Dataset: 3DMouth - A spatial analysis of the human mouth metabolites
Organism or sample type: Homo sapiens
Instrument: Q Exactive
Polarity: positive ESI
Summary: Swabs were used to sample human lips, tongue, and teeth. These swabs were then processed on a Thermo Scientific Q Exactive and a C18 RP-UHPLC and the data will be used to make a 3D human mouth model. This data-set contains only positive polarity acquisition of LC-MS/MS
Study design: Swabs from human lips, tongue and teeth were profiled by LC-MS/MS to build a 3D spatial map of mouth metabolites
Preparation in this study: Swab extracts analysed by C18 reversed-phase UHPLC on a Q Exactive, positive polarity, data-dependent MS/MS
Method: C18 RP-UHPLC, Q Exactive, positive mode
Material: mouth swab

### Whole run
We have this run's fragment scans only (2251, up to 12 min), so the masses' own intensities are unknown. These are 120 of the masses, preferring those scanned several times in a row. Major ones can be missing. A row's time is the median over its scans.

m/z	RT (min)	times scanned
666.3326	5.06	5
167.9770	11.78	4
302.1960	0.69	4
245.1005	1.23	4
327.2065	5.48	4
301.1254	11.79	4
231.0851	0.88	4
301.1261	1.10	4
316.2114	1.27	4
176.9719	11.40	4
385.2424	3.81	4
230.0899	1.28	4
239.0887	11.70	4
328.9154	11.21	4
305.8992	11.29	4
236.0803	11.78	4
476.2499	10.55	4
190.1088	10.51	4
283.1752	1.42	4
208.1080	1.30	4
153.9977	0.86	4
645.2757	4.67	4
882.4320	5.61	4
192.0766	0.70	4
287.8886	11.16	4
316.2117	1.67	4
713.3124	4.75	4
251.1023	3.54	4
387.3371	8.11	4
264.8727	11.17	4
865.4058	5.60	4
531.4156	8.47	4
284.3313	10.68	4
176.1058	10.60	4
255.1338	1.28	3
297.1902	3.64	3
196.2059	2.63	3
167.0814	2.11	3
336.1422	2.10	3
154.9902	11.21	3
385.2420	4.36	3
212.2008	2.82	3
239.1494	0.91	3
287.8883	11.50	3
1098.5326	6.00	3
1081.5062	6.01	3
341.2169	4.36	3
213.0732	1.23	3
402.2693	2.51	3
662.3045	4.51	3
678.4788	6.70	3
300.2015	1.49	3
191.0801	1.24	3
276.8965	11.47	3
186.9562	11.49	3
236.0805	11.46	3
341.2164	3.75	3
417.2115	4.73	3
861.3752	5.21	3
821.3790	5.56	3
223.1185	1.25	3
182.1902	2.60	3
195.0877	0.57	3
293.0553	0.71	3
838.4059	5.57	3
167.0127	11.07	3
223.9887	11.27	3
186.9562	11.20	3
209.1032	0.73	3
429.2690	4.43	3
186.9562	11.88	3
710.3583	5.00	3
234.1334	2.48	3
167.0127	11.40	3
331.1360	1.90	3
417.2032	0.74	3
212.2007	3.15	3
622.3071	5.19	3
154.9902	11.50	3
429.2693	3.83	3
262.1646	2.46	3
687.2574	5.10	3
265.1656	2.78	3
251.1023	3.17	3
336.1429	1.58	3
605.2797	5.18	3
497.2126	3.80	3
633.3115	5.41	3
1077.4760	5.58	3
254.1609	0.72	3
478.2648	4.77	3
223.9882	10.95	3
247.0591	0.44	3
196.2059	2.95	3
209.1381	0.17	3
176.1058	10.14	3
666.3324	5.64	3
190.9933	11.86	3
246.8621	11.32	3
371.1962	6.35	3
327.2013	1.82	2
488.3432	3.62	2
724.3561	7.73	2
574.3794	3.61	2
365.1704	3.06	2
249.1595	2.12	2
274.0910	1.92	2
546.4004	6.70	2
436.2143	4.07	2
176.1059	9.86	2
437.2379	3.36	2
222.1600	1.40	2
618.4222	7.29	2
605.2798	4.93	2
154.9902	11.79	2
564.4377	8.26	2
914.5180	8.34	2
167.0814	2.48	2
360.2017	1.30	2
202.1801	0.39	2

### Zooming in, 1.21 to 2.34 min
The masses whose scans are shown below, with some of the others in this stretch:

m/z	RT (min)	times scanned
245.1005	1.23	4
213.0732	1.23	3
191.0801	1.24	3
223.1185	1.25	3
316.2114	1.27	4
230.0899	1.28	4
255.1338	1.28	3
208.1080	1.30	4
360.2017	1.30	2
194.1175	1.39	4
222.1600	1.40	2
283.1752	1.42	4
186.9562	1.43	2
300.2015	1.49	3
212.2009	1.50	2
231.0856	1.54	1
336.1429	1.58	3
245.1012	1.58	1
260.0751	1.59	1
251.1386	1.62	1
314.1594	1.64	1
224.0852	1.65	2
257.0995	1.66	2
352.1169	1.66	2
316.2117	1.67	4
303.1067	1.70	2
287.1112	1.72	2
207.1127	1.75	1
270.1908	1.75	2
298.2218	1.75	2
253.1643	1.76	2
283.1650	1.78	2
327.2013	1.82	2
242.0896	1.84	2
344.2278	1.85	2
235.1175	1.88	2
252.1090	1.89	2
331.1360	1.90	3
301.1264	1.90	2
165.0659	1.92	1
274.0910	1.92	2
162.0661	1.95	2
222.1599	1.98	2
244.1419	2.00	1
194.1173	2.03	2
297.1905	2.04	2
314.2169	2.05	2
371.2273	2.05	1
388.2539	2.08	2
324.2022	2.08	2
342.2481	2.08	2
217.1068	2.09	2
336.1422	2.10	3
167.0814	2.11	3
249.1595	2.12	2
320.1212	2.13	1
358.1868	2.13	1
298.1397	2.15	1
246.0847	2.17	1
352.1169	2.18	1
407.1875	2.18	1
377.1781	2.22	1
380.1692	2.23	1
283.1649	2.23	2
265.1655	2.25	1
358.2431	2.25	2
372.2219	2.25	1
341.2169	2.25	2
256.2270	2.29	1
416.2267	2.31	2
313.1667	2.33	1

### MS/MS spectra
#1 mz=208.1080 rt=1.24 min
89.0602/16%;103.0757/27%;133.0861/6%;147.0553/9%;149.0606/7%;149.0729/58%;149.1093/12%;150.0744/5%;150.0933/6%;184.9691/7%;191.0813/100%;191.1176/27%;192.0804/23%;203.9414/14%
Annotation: Best ion formula, uncertain: C10H14N3O2+.
Peak assignments:
- 191.0813 C10H11N2O2+
- 150.0933 C9H12NO+
- 149.1093 C9H13N2+
- 149.0729 C8H9N2O+
- 149.0606 C9H9O2+
- 147.0553 C8H7N2O+
- 103.0757 C5H11O2+

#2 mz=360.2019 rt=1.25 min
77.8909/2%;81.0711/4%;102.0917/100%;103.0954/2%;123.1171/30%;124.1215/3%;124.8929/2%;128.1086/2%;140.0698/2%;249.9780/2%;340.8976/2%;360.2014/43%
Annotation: Ion C17H30NO7+, likely [M+H]+ of C17H29NO7; structure open.
Peak assignments:
- 360.2014 precursor
- 123.1171 C9H15+
- 102.0917 C5H12NO+
Ranked candidates for C17H29NO7 [M+H]+:
- CC1(C)CC(OC(=O)CC(CC(=O)O)C(=O)O)CC(C)(C)N1CCO (in silico) (0.13)
- not listed (0.87)

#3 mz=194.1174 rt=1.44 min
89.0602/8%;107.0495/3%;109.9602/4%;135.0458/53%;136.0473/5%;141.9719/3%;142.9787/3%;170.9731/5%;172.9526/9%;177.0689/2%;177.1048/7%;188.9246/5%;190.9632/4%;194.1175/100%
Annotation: Ion formula C11H16NO2+; adduct and structure open.
Peak assignments:
- 194.1175 precursor
- 135.0458 C8H7O2+
- 107.0495 C7H7O+

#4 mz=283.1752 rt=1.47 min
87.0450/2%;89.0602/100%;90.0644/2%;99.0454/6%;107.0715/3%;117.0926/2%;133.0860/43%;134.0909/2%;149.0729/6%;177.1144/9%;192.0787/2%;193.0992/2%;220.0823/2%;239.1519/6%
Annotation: [M+H]+ of Hexaethylene glycol (C12H26O7); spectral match. OCCOCCOCCOCCOCCOCCO.
Peak assignments:
- 239.1519 C10H23O6+
- 177.1144 C8H17O4+ (piece *CCOCCOCCOCCO)
- 89.0602 C4H9O2+ (piece *CCOCCO)
- 87.0450 C4H7O2+

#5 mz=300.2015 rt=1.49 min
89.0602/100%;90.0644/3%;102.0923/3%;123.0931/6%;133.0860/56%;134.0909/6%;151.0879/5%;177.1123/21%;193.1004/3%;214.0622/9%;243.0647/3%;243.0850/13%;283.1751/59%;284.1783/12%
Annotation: Elutes with scan 4, and the two masses fit one molecule, C12H26O7, as [M+H]+ there and [M+NH4]+ here. Hexaethylene glycol, OCCOCCOCCOCCOCCOCCO; C12H26O7, [M+NH4]+. No standard was run.
Peak assignments:
- 283.1751 C12H27O7+
- 89.0602 C4H9O2+ (piece *CCOCCO)
Ranked candidates for C12H26O7 [M+NH4]+:
- Hexaethylene glycol, OCCOCCOCCOCCOCCOCCO (0.91)
- not listed (0.09)

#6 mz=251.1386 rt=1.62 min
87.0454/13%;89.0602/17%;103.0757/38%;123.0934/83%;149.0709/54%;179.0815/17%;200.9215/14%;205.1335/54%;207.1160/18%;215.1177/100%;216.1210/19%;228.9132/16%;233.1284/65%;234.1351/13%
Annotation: Ion C13H19N2O3+, likely [M+H]+ of C13H18N2O3; structure open.
Peak assignments:
- 233.1284 C13H17N2O2+
- 215.1177 C13H15N2O+
- 205.1335 C12H17N2O+
- 179.0815 C9H11N2O2+
- 149.0709 C8H9N2O+
- 123.0934 C7H11N2+
- 103.0757 C5H11O2+
- 87.0454 C4H7O2+

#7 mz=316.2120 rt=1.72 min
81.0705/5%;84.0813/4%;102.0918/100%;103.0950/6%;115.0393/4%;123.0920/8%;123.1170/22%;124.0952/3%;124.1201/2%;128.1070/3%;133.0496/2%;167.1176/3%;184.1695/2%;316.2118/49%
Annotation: Ion C16H30NO5+, likely [M+H]+ of C16H29NO5; structure open.
Peak assignments:
- 316.2118 precursor
- 123.1170 C9H15+
- 102.0918 C5H12NO+
- 81.0705 C6H9+
Ranked candidates for C16H29NO5 [M+H]+:
- COC(=O)CCC(=O)OCCN1C(C)(C)CC(O)CC1(C)C (0.11)
- CC1(C)CC(OC(=O)CCCC(=O)O)CC(C)(C)N1CCO (in silico) (0.03)
- COC(=O)CCC(=O)OC1CC(C)(C)N(CCO)C(C)(C)C1 (in silico) (0.03)
- not listed (0.83)

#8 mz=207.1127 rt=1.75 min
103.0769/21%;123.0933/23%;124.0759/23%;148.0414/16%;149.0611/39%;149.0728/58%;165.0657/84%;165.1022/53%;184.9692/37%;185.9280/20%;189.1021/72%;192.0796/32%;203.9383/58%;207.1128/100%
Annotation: Ion C11H15N2O2+, likely [M+H]+ of C11H14N2O2; structure open.
Peak assignments:
- 207.1128 precursor
- 189.1021 C11H13N2O+
- 165.1022 C9H13N2O+
- 165.0657 C8H9N2O2+
- 149.0728 C8H9N2O+
- 149.0611 C9H9O2+
- 148.0414 C8H6NO2+
- 124.0759 C7H10NO+
- 123.0933 C7H11N2+
- 103.0769 C5H11O2+

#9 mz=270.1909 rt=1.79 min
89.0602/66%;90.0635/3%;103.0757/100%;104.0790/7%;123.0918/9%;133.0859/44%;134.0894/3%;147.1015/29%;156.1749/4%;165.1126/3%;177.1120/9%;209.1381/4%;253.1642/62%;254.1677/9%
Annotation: 2,5,8,11,14-Pentaoxahexadecan-16-ol, COCCOCCOCCOCCOCCO; C11H24O6, [M+NH4]+. No standard was run.
Peak assignments:
- 253.1642 C11H25O6+
- 177.1120 C8H17O4+
- 156.1749 C10H22N+
- 147.1015 C7H15O3+ (piece *CCOCCOCCOC)
- 103.0757 C5H11O2+ (piece *CCOCCOC)
- 89.0602 C4H9O2+
Ranked candidates for C11H24O6 [M+NH4]+:
- 2,5,8,11,14-Pentaoxahexadecan-16-ol, COCCOCCOCCOCCOCCO (0.95)
- not listed (0.05)

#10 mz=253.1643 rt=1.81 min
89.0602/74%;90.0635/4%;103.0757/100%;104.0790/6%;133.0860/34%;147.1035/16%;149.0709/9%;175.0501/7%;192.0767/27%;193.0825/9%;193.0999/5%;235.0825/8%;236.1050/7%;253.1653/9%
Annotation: Appears at about the same time as scan 9, and together they fit one molecule, C11H24O6, as [M+NH4]+ there and [M+H]+ here. So this ion is probably C11H25O6+.
Peak assignments:
- 253.1653 precursor
- 147.1035 C7H15O3+
- 103.0757 C5H11O2+
- 89.0602 C4H9O2+
Ranked candidates for C11H24O6 [M+H]+:
- 2,5,8,11,14-Pentaoxahexadecan-16-ol, COCCOCCOCCOCCOCCO (0.19)
- not listed (0.81)

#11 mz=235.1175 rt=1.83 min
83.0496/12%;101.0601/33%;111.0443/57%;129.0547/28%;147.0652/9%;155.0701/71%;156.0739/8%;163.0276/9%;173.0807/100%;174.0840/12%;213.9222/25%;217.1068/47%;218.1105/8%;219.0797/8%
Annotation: Ion formula C10H19O6+; adduct and structure open.
Peak assignments:
- 217.1068 C10H17O5+
- 173.0807 C8H13O4+
- 147.0652 C6H11O4+
- 129.0547 C6H9O3+
- 111.0443 C6H7O2+
- 101.0601 C5H9O2+
- 83.0496 C5H7O+

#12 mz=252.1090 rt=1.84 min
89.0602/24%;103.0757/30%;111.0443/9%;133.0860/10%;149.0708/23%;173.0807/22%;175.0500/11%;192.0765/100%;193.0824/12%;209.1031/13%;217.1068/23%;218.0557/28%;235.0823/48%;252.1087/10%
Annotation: Ion C10H14N5O3+, likely [M+H]+ of C10H13N5O3; structure open. Likely class: Benzene and substituted derivatives.
Peak assignments:
- 252.1087 precursor
- 235.0823 C10H11N4O3+
- 209.1031 C9H13N4O2+
- 192.0765 C9H10N3O2+
- 175.0500 C9H7N2O2+
- 149.0708 C8H9N2O+
- 111.0443 C6H7O2+
- 103.0757 C5H11O2+
- 89.0602 C4H9O2+

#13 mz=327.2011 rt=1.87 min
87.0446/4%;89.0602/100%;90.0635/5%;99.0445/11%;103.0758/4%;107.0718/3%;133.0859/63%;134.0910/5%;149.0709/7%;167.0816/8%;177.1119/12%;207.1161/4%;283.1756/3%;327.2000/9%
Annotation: Ion formula C14H31O8+; adduct and structure open.
Peak assignments:
- 327.2000 precursor
- 177.1119 C8H17O4+
- 99.0445 C5H7O2+
- 89.0602 C4H9O2+
- 87.0446 C4H7O2+

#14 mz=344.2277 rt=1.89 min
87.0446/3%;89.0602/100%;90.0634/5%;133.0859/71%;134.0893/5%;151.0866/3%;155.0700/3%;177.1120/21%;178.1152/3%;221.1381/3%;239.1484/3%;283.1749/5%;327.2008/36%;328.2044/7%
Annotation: heptaethylene glycol, OCCOCCOCCOCCOCCOCCOCCO; C14H30O8, [M+NH4]+. No standard was run.
Peak assignments:
- 327.2008 C14H31O8+
- 283.1749 C12H27O7+ (piece *OCCOCCOCCOCCOCCOCCO)
- 177.1120 C8H17O4+ (piece *CCOCCOCCOCCO)
- 89.0602 C4H9O2+ (piece *CCOCCO)
Ranked candidates for C14H30O8 [M+NH4]+:
- heptaethylene glycol, OCCOCCOCCOCCOCCOCCOCCO (0.96)
- not listed (0.04)

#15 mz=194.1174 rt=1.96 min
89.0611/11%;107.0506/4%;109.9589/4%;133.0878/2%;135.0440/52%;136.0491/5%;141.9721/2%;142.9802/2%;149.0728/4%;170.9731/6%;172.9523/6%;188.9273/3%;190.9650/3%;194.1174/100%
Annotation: Ion formula C11H16NO2+; adduct and structure open.
Peak assignments:
- 194.1174 precursor
- 135.0440 C8H7O2+
- 107.0506 C7H7O+

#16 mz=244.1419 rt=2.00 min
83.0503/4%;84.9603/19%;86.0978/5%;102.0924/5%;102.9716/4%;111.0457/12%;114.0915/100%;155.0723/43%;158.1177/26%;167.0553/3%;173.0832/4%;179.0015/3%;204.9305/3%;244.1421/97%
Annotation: Ion C12H19N3NaO+, likely [M+Na]+ of C12H19N3O; structure open. This ion alone may not settle the call.
Peak assignments:
- 244.1421 precursor
- 114.0915 C6H12NO+
- 102.0924 C5H12NO+
- 86.0978 C5H12N+
- 83.0503 C5H7O+

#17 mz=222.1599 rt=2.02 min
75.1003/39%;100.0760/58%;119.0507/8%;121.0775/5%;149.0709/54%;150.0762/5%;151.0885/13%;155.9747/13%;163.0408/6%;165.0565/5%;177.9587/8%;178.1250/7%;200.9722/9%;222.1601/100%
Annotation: Elutes with scan 16, and the two masses fit one molecule, C12H19N3O, as [M+Na]+ there and [M+H]+ here. So this ion is probably C12H20N3O+.
Peak assignments:
- 222.1601 precursor
- 151.0885 C8H11N2O+
- 149.0709 C8H9N2O+
- 121.0775 C7H9N2+
- 119.0507 C8H7O+
- 100.0760 C5H10NO+
Ranked candidates for C12H19N3O [M+H]+:
- 3-(3-amino-4-methylphenyl)-1,1-diethylurea, CCN(CC)C(=O)Nc1ccc(C)c(N)c1 (0.12)
- 3-(3-amino-2-methylphenyl)-1,1-diethylurea, CCN(CC)C(=O)Nc1cccc(N)c1C (0.11)
- 3-(5-amino-2-methylphenyl)-1,1-diethylurea, CCN(CC)C(=O)Nc1cc(N)ccc1C (0.08)
- not listed (0.69)

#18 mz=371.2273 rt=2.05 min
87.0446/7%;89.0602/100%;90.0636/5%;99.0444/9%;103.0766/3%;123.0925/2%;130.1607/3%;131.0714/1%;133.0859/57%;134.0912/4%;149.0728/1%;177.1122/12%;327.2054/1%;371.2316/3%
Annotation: Octaethylene glycol, OCCOCCOCCOCCOCCOCCOCCOCCO; C16H34O9, [M+H]+. No standard was run. Likely class: Organooxygen compounds.
Peak assignments:
- 371.2316 precursor
- 177.1122 C8H17O4+ (piece *CCOCCOCCOCCO)
- 99.0444 C5H7O2+
- 89.0602 C4H9O2+ (piece *CCOCCO)
- 87.0446 C4H7O2+
Ranked candidates for C16H34O9 [M+H]+:
- Octaethylene glycol, OCCOCCOCCOCCOCCOCCOCCOCCO (0.91)
- not listed (0.09)

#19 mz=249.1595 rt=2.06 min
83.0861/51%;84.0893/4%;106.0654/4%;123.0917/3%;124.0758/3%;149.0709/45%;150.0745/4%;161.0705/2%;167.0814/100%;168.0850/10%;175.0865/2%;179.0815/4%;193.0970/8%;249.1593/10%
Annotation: Ion C14H21N2O2+, likely [M+H]+ of C14H20N2O2; structure open.
Peak assignments:
- 249.1593 precursor
- 193.0970 C10H13N2O2+
- 167.0814 C8H11N2O2+
- 149.0709 C8H9N2O+
- 83.0861 C6H11+

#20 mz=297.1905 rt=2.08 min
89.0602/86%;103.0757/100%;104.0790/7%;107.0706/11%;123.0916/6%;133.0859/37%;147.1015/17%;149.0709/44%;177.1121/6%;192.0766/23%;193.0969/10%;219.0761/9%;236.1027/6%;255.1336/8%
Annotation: [M+H]+ of C13H28O7; a weak lead is hexaethylene glycol monomethyl ether, COCCOCCOCCOCCOCCOCCO or something close to it.
Peak assignments:
- 177.1121 C8H17O4+
- 147.1015 C7H15O3+
- 107.0706 C4H11O3+
- 103.0757 C5H11O2+
- 89.0602 C4H9O2+
Ranked candidates for C13H28O7 [M+H]+:
- hexaethylene glycol monomethyl ether, COCCOCCOCCOCCOCCOCCO (0.44)
- not listed (0.56)

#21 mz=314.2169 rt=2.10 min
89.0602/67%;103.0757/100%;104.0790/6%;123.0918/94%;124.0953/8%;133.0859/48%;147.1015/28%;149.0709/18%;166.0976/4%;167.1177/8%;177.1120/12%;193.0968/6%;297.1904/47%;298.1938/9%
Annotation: Appears at about the same time as scan 20, and together they fit one molecule, C13H28O7, as [M+H]+ there and [M+NH4]+ here. So this ion is probably C13H32NO7+.
Peak assignments:
- 297.1904 C13H29O7+
- 147.1015 C7H15O3+
- 103.0757 C5H11O2+
- 89.0602 C4H9O2+
Ranked candidates for C13H28O7 [M+NH4]+:
- hexaethylene glycol monomethyl ether, COCCOCCOCCOCCOCCOCCO (0.50)
- not listed (0.50)

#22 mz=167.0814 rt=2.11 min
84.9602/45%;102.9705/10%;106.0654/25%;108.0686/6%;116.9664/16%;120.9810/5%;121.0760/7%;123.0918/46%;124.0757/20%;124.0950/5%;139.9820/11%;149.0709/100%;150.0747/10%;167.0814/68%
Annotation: Ion C8H11N2O2+, likely [M+H]+ of C8H10N2O2; structure open.
Peak assignments:
- 167.0814 precursor
- 149.0709 C8H9N2O+
- 124.0757 C7H10NO+
- 123.0918 C7H11N2+
- 121.0760 C7H9N2+
- 106.0654 C7H8N+

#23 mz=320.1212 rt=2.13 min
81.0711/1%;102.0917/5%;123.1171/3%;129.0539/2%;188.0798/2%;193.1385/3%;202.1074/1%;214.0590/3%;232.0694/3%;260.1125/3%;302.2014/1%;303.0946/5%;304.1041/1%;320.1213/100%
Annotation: Ion C13H19N3NaO5+, likely [M+Na]+ of C13H19N3O5; structure open.
Peak assignments:
- 320.1213 precursor
- 303.0946 C13H16N2NaO5+
- 232.0694 C9H11N3NaO3+
- 214.0590 C9H9N3NaO2+
- 188.0798 C8H11N3NaO+
- 123.1171 C9H15+
- 102.0917 C5H12NO+
- 81.0711 C6H9+

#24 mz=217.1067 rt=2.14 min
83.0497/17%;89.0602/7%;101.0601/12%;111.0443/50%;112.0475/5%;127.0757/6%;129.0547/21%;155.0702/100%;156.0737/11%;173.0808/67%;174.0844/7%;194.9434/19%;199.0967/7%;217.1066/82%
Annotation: Ion formula C10H17O5+; adduct and structure open.
Peak assignments:
- 217.1066 precursor
- 199.0967 C10H15O4+
- 173.0808 C8H13O4+
- 129.0547 C6H9O3+
- 127.0757 C7H11O2+
- 111.0443 C6H7O2+
- 101.0601 C5H9O2+
- 89.0602 C4H9O2+
- 83.0497 C5H7O+

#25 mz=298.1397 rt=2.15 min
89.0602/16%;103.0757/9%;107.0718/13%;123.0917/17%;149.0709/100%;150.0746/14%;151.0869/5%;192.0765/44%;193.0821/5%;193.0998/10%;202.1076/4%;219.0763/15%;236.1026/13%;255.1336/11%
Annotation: Comes out with scan 23, and together they fit one molecule, C13H19N3O5, as [M+Na]+ there and [M+H]+ here. So this ion is probably C13H20N3O5+.
Peak assignments:
- 255.1336 C12H19N2O4+
- 236.1026 C11H14N3O3+
- 219.0763 C11H11N2O3+
- 202.1076 C9H16NO4+
- 192.0765 C9H10N3O2+
- 151.0869 C8H11N2O+
- 149.0709 C8H9N2O+
- 123.0917 C7H11N2+
- 107.0718 C4H11O3+
- 103.0757 C5H11O2+
- 89.0602 C4H9O2+

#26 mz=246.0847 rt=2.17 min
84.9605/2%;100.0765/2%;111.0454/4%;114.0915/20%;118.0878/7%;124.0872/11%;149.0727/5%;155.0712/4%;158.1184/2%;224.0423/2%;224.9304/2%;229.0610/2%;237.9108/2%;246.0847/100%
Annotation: Ion formula C10H13N3NaO3+; adduct and structure open. This ion alone may not settle the call.
Peak assignments:
- 246.0847 precursor
- 229.0610 C10H10N2NaO3+
- 149.0727 C8H9N2O+
- 124.0872 C6H10N3+
- 114.0915 C6H12NO+
- 111.0454 C6H7O2+
- 100.0765 C5H10NO+

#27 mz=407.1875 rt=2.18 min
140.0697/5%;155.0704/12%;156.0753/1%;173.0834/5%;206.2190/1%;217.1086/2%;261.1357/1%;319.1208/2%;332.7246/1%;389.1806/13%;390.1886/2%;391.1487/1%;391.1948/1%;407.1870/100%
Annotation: C20H25F2N4O3+ fits the precursor's mass; [M+H]+ of C20H24F2N4O3. Structure not assigned.
Peak assignments:
- 407.1870 precursor
- 389.1806 C20H23F2N4O2+
- 319.1208 C15H16FN4O3+

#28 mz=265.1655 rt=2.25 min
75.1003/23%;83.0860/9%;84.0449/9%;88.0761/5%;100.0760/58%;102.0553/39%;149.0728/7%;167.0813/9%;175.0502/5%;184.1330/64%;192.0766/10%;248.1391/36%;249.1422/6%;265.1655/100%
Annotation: Ion formula C13H21N4O2+; adduct and structure open.
Peak assignments:
- 265.1655 precursor
- 248.1391 C13H18N3O2+
- 192.0766 C9H10N3O2+
- 184.1330 C10H18NO2+
- 167.0813 C8H11N2O2+
- 149.0728 C8H9N2O+
- 102.0553 C4H8NO2+
- 100.0760 C5H10NO+
- 88.0761 C4H10NO+
- 84.0449 C4H6NO+
- 83.0860 C6H11+

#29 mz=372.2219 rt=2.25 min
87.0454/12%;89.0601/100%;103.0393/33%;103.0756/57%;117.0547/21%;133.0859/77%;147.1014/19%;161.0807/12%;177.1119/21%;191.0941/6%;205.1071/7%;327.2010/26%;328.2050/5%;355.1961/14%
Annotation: Ion C15H34NO9+, likely [M+NH4]+ of C15H30O9; structure open. Likely class: Carboxylic acids and derivatives.
Peak assignments:
- 355.1961 C15H31O9+
- 327.2010 C14H31O8+
- 177.1119 C8H17O4+
- 161.0807 C7H13O4+
- 147.1014 C7H15O3+
- 117.0547 C5H9O3+
- 103.0756 C5H11O2+
- 103.0393 C4H7O3+
- 89.0601 C4H9O2+
- 87.0454 C4H7O2+
Ranked candidates for C15H30O9 [M+NH4]+:
- O=C(O)CCOCCOCCOCCOCCOCCOCCO (0.43)
- COC(=O)COCCOCCOCCOCCOCCOCCO (0.09)
- not listed (0.48)

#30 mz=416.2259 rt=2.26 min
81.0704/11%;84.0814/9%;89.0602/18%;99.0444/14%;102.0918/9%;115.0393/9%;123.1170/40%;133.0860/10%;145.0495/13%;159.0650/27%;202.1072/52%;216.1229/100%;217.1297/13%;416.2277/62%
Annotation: Ion C20H34NO8+, likely [M+H]+ of C20H33NO8; structure open.
Peak assignments:
- 416.2277 precursor
- 216.1229 C10H18NO4+
- 202.1072 C9H16NO4+
- 159.0650 C7H11O4+
- 145.0495 C6H9O4+
- 123.1170 C9H15+
- 115.0393 C5H7O3+
- 102.0918 C5H12NO+
- 99.0444 C5H7O2+
- 89.0602 C4H9O2+
- 84.0814 C5H10N+
- 81.0704 C6H9+

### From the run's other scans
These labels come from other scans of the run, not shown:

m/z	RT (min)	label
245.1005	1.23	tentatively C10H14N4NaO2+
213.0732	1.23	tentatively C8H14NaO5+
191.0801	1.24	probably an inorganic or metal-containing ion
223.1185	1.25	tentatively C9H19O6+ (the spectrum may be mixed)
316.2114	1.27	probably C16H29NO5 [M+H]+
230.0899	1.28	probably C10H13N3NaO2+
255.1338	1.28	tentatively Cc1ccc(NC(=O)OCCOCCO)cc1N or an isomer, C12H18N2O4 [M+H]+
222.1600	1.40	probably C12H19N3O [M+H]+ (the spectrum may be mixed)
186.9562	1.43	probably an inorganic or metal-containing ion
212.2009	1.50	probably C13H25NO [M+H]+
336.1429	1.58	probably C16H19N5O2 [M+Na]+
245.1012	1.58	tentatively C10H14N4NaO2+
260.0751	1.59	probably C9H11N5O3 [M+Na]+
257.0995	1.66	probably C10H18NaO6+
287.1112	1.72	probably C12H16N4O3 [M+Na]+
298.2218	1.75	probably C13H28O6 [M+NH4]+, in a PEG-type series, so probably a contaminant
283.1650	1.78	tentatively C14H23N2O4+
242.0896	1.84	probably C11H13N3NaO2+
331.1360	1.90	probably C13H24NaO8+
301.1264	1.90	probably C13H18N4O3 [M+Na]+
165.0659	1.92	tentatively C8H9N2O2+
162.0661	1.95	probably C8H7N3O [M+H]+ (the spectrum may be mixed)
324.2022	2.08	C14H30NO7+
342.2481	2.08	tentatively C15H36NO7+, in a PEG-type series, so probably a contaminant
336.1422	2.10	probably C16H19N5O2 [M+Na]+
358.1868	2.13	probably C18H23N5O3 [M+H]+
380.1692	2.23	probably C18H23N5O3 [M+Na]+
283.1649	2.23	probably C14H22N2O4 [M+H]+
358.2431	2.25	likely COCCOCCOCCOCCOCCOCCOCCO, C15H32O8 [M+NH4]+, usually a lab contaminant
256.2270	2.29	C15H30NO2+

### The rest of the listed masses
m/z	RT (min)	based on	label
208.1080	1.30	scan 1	tentatively C10H14N3O2+
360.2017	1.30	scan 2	probably C17H29NO7 [M+H]+
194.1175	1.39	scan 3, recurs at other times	C11H16NO2+ (perhaps background, or a peak's tail)
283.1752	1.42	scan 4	putatively Hexaethylene glycol, C12H26O7 [M+H]+, usually a lab contaminant
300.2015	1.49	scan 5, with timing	probably [M+NH4]+ of the molecule that gives 283.1752 (putatively Hexaethylene glycol), usually a lab contaminant
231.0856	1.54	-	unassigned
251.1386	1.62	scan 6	probably C13H18N2O3 [M+H]+
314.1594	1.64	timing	probably [M+H]+ of the molecule that gives 336.1429 (C16H19N5O2)
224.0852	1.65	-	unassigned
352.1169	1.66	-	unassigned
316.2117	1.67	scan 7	probably C16H29NO5 [M+H]+
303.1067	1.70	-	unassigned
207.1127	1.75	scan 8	probably C11H14N2O2 [M+H]+
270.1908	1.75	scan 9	2,5,8,11,14-Pentaoxahexadecan-16-ol, C11H24O6 [M+NH4]+, usually a lab contaminant
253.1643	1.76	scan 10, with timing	probably [M+H]+ of the molecule that gives 270.1908 (2,5,8,11,14-Pentaoxahexadecan-16-ol), usually a lab contaminant
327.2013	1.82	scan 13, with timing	probably [M+H]+ of the molecule that gives 344.2278 (heptaethylene glycol), usually a lab contaminant
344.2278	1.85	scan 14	heptaethylene glycol, C14H30O8 [M+NH4]+, usually a lab contaminant
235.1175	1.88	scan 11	C10H19O6+
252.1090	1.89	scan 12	probably C10H13N5O3 [M+H]+
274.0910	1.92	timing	probably [M+Na]+ of the molecule that gives 252.1090 (C10H13N5O3)
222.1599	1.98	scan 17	probably C12H19N3O [M+H]+
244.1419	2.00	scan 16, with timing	probably [M+Na]+ of the molecule that gives 222.1599 (C12H19N3O)
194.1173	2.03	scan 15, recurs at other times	C11H16NO2+ (perhaps background, or a peak's tail)
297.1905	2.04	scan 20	tentatively hexaethylene glycol monomethyl ether or an isomer, C13H28O7 [M+H]+, usually a lab contaminant
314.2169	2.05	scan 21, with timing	probably [M+NH4]+ of the molecule that gives 297.1905 (tentatively hexaethylene glycol monomethyl ether or an isomer), usually a lab contaminant
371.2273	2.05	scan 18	Octaethylene glycol, C16H34O9 [M+H]+, usually a lab contaminant
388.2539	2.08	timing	probably [M+NH4]+ of the molecule that gives 371.2273 (Octaethylene glycol), usually a lab contaminant
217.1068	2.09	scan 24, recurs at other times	C10H17O5+ (perhaps background, or a peak's tail)
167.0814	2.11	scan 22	probably C8H10N2O2 [M+H]+
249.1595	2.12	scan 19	probably C14H20N2O2 [M+H]+
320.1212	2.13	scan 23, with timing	probably [M+Na]+ of the molecule that gives 298.1397 (C13H19N3O5)
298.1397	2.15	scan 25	probably C13H19N3O5 [M+H]+
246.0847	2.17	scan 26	probably C10H13N3NaO3+
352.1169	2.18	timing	probably [M+K]+ of the molecule that gives 336.1422 (C16H19N5O2)
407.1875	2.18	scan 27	probably C20H24F2N4O3 [M+H]+
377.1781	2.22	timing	probably [M+Na]+ of the molecule that gives 372.2219 (C15H30O9)
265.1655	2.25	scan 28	C13H21N4O2+
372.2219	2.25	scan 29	probably C15H30O9 [M+NH4]+
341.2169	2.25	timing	probably [M+H]+ of the molecule that gives 358.2431 (likely COCCOCCOCCOCCOCCOCCOCCO), usually a lab contaminant
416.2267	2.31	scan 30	probably C20H33NO8 [M+H]+
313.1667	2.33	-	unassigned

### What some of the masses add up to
- At 1.42 min, 2 masses probably come from one molecule, putatively Hexaethylene glycol (C12H26O7), usually a lab contaminant: 283.1752 [M+H]+ and 300.2015 [M+NH4]+.
- At 1.58 min, 2 masses probably come from one molecule, C16H19N5O2: 336.1429 [M+Na]+ and 314.1594 [M+H]+.
- At 1.75 min, 2 masses probably come from one molecule, 2,5,8,11,14-Pentaoxahexadecan-16-ol (C11H24O6), usually a lab contaminant: 270.1908 [M+NH4]+ and 253.1643 [M+H]+.
- At 1.85 min, 2 masses probably come from one molecule, heptaethylene glycol (C14H30O8), usually a lab contaminant: 344.2278 [M+NH4]+ and 327.2013 [M+H]+.
- At 1.89 min, 2 masses probably come from one molecule, C10H13N5O3: 252.1090 [M+H]+ and 274.0910 [M+Na]+.
- At 1.98 min, 2 masses probably come from one molecule, C12H19N3O: 222.1599 [M+H]+ and 244.1419 [M+Na]+.
- At 2.04 min, 2 masses probably come from one molecule, tentatively hexaethylene glycol monomethyl ether or an isomer (C13H28O7), usually a lab contaminant: 297.1905 [M+H]+ and 314.2169 [M+NH4]+.
- At 2.05 min, 2 masses probably come from one molecule, Octaethylene glycol (C16H34O9), usually a lab contaminant: 371.2273 [M+H]+ and 388.2539 [M+NH4]+.
- At 2.10 min, 2 masses probably come from one molecule, C16H19N5O2: 336.1422 [M+Na]+ and 352.1169 [M+K]+.
- At 2.15 min, 2 masses probably come from one molecule, C13H19N3O5: 298.1397 [M+H]+ and 320.1212 [M+Na]+.
- At 2.25 min, 2 masses probably come from one molecule, likely COCCOCCOCCOCCOCCOCCOCCO (C15H32O8), usually a lab contaminant: 358.2431 [M+NH4]+ and 341.2169 [M+H]+.
- At 2.25 min, 2 masses probably come from one molecule, C15H30O9: 372.2219 [M+NH4]+ and 377.1781 [M+Na]+.